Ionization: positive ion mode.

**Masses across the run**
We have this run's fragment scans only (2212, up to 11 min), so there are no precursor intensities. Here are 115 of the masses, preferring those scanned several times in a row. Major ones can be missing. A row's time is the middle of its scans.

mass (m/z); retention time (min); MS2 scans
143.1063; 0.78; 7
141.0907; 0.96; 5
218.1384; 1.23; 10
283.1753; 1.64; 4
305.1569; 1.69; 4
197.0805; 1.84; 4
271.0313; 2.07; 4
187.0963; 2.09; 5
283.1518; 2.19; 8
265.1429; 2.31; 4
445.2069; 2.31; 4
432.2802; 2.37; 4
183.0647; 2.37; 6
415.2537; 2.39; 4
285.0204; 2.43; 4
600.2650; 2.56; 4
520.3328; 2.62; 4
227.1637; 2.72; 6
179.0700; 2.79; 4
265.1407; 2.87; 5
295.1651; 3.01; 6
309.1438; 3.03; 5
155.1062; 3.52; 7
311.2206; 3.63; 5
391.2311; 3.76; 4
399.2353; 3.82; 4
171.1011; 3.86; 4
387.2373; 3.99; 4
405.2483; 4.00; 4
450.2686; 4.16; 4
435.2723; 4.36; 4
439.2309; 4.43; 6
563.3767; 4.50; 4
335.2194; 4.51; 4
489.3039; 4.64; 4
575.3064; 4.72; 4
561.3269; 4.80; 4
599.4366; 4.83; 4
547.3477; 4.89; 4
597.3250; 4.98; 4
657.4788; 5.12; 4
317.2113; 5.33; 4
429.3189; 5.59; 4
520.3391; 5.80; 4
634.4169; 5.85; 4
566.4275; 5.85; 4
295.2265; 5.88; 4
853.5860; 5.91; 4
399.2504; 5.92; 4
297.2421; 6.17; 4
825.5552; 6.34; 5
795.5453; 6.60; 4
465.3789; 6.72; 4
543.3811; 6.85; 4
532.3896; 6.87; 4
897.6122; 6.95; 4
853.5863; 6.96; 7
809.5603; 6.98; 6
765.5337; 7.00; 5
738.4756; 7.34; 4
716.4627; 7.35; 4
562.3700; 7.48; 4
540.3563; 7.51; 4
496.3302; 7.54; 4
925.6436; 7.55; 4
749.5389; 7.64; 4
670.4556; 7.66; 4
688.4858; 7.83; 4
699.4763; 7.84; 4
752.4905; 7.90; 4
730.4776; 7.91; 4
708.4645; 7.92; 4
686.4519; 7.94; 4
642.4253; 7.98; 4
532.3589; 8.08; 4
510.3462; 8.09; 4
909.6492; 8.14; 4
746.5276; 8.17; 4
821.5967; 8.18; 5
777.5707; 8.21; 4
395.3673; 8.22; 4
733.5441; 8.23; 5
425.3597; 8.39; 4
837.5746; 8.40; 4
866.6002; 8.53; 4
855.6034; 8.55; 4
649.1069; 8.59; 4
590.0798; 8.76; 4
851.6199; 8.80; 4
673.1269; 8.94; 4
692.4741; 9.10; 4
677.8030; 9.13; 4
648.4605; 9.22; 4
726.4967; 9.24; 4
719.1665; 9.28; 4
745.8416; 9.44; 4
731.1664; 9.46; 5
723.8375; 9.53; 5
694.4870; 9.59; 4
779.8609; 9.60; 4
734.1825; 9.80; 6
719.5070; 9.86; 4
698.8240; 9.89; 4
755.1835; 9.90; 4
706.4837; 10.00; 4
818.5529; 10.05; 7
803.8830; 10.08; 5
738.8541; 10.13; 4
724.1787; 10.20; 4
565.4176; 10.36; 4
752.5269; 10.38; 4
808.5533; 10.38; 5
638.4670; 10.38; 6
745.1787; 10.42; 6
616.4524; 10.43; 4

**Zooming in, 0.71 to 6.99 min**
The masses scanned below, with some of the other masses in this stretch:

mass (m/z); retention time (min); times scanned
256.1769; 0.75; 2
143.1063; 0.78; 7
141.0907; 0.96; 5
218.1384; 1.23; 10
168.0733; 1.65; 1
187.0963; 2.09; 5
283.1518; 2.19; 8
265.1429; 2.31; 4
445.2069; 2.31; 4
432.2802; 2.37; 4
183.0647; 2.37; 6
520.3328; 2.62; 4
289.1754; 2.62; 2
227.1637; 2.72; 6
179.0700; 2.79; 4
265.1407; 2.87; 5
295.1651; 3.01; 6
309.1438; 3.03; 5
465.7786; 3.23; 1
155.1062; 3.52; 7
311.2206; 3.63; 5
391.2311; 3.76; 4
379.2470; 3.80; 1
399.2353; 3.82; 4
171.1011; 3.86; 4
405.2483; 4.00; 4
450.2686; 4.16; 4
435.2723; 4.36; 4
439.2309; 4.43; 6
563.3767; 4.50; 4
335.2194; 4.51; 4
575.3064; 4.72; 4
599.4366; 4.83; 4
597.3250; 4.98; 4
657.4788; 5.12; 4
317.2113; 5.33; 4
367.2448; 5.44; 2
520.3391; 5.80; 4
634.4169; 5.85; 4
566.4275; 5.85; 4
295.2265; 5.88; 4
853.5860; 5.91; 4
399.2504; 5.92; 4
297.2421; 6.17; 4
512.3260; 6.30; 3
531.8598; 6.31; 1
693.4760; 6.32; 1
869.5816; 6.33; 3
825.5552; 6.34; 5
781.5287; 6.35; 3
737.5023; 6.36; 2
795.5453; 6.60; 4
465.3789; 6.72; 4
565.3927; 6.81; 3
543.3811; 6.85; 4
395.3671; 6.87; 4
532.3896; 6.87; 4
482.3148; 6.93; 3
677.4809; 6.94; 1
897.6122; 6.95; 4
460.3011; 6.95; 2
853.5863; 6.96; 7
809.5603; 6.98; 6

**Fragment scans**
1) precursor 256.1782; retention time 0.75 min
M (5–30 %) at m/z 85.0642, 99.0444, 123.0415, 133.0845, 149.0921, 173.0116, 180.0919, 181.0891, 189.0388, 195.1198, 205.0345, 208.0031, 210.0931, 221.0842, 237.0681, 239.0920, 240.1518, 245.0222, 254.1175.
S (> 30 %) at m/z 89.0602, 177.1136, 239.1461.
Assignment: Unassigned.

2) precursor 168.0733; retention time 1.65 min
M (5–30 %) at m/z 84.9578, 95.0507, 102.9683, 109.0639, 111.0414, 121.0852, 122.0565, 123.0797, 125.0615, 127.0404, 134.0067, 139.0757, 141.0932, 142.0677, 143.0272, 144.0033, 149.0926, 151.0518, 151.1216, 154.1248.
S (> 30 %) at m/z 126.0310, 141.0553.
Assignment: Best ion formula, uncertain: C9H11O3+. What was isolated is the M+1 isotope of that ion. (p = 0.74)

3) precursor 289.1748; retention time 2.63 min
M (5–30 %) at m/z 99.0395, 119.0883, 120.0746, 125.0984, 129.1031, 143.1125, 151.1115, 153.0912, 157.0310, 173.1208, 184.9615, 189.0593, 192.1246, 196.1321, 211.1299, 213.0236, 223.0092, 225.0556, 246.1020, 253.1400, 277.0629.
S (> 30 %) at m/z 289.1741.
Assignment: Small ions: 153.0912 C9H13O2+, 151.1115 C10H15O+.

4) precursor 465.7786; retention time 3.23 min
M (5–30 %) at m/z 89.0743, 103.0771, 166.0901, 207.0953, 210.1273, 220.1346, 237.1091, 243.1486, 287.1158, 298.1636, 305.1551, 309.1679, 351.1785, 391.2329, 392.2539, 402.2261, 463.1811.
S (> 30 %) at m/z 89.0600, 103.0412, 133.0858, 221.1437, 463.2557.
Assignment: Small ions: 133.0858 C6H13O3+, 89.0600 C4H9O2+. Possible markers: 133.0858 (polyethylene glycol unit), 89.0600 (polyethylene glycol unit).

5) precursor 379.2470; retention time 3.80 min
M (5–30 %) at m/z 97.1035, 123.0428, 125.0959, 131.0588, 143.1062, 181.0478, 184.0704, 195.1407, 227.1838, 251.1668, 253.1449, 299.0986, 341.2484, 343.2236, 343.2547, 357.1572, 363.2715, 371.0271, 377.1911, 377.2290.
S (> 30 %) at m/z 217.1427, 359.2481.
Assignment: Small ions: 143.1062 C8H15O2+, 125.0959 C8H13O+.

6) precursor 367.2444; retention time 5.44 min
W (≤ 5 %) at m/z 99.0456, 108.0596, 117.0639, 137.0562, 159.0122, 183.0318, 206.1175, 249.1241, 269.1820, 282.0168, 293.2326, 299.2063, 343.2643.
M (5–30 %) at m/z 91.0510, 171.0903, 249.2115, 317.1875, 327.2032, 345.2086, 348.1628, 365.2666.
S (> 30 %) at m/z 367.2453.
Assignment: No confident match or formula.

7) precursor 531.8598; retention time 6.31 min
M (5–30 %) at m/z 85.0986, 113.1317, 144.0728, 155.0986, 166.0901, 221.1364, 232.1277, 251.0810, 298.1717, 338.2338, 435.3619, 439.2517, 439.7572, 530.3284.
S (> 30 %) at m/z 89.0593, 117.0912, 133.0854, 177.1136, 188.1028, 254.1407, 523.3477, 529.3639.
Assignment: Small ions: 117.0912 C6H13O2+, 113.1317 C8H17+, 89.0593 C4H9O2+. Possible markers: 89.0593 (polyethylene glycol unit).

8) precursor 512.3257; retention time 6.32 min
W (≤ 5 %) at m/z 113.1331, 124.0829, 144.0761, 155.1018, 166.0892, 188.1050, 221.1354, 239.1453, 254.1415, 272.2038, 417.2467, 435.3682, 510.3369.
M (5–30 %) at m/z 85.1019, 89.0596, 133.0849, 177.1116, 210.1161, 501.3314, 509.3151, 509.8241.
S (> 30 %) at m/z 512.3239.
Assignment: Small ions: 144.0761 C5H10N3O2+, 89.0596 C4H9O2+. Possible markers: 89.0596 (polyethylene glycol unit).

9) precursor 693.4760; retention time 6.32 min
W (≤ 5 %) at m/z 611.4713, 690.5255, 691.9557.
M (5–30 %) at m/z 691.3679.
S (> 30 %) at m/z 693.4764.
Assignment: Best ion formula, uncertain: C34H70NaO12+. This ion alone may not settle the call.

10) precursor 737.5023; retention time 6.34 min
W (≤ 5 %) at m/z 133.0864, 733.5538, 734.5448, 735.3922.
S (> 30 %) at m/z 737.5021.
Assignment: Best ion formula, uncertain: C36H74NaO13+. This scan alone may not settle the call.

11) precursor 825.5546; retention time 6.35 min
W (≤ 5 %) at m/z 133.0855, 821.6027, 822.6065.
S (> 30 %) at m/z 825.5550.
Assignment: Best ion formula, uncertain: C40H82NaO15+. This ion alone may not settle the call.

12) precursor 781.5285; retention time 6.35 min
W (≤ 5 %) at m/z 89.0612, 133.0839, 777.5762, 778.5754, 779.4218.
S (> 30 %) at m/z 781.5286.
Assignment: Best ion formula, uncertain: C38H78NaO14+. This ion alone may not settle the call.

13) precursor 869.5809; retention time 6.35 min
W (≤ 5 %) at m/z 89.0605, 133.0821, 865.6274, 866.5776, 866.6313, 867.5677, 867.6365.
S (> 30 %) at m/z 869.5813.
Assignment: Best ion formula, uncertain: C42H86NaO16+. This ion alone may not settle the call.

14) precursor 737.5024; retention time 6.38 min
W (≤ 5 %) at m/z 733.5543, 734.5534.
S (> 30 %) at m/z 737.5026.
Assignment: Best ion formula, uncertain: C36H74NaO13+. This scan alone may not settle the call.

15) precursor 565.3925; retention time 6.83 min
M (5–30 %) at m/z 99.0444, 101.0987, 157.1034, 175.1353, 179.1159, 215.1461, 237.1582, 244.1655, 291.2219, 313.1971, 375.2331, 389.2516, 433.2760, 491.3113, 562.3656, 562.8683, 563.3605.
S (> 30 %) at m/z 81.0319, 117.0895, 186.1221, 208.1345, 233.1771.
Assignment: Small ions: 99.0444 C5H7O2+.

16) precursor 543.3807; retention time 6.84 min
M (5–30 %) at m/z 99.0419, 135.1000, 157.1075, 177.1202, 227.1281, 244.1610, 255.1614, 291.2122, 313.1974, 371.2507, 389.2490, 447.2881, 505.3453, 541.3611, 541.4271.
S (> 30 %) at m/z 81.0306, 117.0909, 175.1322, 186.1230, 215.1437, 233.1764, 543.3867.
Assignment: Small ions: 157.1075 C6H13N4O+, 117.0909 C6H13O2+.

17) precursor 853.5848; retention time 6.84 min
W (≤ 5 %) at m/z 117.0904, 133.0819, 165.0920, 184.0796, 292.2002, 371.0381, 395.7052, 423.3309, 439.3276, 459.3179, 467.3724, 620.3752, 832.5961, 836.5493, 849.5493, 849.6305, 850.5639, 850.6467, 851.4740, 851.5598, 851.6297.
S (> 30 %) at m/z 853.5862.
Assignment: Best ion formula, uncertain: C42H86NaO15+. This ion alone may not settle the call.

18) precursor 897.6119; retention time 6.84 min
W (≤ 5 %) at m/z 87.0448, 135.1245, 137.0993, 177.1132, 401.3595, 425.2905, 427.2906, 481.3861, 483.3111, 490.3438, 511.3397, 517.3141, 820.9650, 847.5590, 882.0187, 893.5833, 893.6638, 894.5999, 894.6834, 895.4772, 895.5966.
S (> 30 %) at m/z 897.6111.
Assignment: Best ion formula, uncertain: C44H90NaO16+. This ion alone may not settle the call.

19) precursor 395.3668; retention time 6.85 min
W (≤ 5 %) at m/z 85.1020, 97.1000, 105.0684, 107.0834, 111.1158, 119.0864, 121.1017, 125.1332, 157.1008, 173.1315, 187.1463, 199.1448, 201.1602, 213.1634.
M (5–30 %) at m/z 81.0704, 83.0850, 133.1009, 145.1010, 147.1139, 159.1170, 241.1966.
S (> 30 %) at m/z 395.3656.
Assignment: Best ion formula, uncertain: C29H47+. (p = 0.88). Class: Steroids and steroid derivatives.
Ranked candidates: 0.19 Ikshusterol, CCC(CCC(C)C1CCC2C3C(O)C=C4CC(O)CCC4(C)C3CCC12C)C(C)C as [M+H-2H2O]+; 0.04 Stigmast-4-ene-3,6-diol, CCC(CCC(C)C1CCC2C3CC(O)C4=CC(O)CCC4(C)C3CCC12C)C(C)C as [M+H-2H2O]+; 0.04 CCC(CCC(C)C1CCC2C3C=CC4=CC=CCC4(C)C3CCC12C)C(C)C as [M+H]+; 0.73 other
Assigned peaks: m/z 81.0704 C6H9+; m/z 83.0850 C6H11+; m/z 85.1020 C6H13+; m/z 111.1158 C8H15+; m/z 121.1017 C9H13+; m/z 133.1009 C10H13+; m/z 145.1010 C11H13+; m/z 157.1008 C12H13+; m/z 159.1170 C12H15+; m/z 173.1315 C13H17+; m/z 213.1634 C16H21+ (loss of C13H26); m/z 395.3656 C29H47+ (precursor)

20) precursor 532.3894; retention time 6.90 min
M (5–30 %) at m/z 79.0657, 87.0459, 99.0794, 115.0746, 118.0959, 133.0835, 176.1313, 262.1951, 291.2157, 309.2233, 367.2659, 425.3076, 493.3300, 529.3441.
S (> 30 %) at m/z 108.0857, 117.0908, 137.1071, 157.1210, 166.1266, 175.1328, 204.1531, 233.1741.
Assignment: Small ions: 137.1071 C8H13N2+, 117.0908 C6H13O2+.

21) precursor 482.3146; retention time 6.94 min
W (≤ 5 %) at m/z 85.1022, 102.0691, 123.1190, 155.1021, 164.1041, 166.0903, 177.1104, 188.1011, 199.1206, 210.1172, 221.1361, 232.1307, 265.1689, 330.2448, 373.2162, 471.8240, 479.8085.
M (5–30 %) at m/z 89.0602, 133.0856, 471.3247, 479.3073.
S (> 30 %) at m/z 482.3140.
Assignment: Small ions: 133.0856 C6H13O3+, 89.0602 C4H9O2+. Possible markers: 133.0856 (polyethylene glycol unit), 89.0602 (polyethylene glycol unit).

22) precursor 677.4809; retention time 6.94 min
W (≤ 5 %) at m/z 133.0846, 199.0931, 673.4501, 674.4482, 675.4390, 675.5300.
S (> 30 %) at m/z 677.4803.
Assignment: The ion is C34H70NaO11+. This ion alone may not settle the call.

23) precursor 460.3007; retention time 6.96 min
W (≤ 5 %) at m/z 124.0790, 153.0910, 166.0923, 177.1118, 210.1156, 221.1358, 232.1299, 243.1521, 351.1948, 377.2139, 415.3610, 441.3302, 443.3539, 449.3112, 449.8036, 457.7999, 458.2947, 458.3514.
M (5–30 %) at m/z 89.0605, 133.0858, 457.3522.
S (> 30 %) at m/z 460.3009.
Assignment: Small ions: 153.0910 C9H13O2+, 133.0858 C6H13O3+. Possible markers: 133.0858 (polyethylene glycol unit).

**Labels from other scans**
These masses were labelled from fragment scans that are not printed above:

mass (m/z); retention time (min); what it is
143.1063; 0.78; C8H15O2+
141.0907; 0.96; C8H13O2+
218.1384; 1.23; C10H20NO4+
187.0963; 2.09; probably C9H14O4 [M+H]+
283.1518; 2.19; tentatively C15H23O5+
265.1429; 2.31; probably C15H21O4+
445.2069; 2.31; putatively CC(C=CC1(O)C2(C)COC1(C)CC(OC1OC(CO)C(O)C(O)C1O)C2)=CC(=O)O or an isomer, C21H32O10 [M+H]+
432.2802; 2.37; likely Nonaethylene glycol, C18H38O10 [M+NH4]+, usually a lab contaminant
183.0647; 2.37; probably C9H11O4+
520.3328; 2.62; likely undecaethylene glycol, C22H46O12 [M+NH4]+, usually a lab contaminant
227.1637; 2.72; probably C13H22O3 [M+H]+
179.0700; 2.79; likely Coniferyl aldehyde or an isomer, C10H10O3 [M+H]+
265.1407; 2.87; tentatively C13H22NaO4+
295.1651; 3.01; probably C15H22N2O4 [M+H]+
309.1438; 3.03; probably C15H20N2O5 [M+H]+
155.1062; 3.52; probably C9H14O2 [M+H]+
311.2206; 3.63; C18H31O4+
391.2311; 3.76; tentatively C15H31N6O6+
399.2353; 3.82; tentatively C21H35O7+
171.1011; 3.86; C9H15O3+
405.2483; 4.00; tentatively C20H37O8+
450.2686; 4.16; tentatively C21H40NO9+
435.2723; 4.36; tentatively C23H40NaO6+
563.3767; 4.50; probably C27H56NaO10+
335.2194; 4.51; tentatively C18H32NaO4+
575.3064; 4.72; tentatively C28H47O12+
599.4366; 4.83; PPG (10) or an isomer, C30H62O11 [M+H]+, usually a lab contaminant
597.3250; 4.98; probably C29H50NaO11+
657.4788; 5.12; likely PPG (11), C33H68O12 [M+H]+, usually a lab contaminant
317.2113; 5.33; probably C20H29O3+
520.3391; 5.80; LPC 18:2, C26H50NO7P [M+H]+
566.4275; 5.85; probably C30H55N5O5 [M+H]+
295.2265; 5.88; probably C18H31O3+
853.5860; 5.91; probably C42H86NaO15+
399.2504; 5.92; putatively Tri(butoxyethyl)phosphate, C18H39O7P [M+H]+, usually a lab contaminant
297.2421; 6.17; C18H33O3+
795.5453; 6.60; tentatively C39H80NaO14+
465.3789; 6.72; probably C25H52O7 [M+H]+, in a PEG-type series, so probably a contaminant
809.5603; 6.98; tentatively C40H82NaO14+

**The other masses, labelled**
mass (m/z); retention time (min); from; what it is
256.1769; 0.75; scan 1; unknown
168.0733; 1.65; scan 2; perhaps an isotope peak of C9H11O3+
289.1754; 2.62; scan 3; unknown
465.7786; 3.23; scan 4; unknown
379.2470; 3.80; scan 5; unknown
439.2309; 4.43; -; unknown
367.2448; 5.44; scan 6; unknown
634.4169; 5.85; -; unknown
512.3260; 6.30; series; likely an ethoxylated polymer, in a series 44.026 Da apart in neutral mass
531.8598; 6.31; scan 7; unknown
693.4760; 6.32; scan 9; tentatively C34H70NaO12+, in a PEG-type series, so probably a contaminant
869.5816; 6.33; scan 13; tentatively C42H86NaO16+, in a PEG-type series, so probably a contaminant
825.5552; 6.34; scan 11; tentatively C40H82NaO15+, in a PEG-type series, so probably a contaminant
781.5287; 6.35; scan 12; tentatively C38H78NaO14+, in a PEG-type series, so probably a contaminant
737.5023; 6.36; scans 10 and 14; tentatively C36H74NaO13+, in a PEG-type series, so probably a contaminant
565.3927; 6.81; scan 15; unknown
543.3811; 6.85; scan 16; unknown
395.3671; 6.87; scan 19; tentatively C29H47+
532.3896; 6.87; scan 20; unknown
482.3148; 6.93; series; likely an ethoxylated polymer, in a series 44.026 Da apart in neutral mass
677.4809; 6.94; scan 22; probably C34H70NaO11+
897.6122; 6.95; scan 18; tentatively C44H90NaO16+
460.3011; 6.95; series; likely an ethoxylated polymer, in a series 44.026 Da apart in neutral mass
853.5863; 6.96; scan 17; tentatively C42H86NaO15+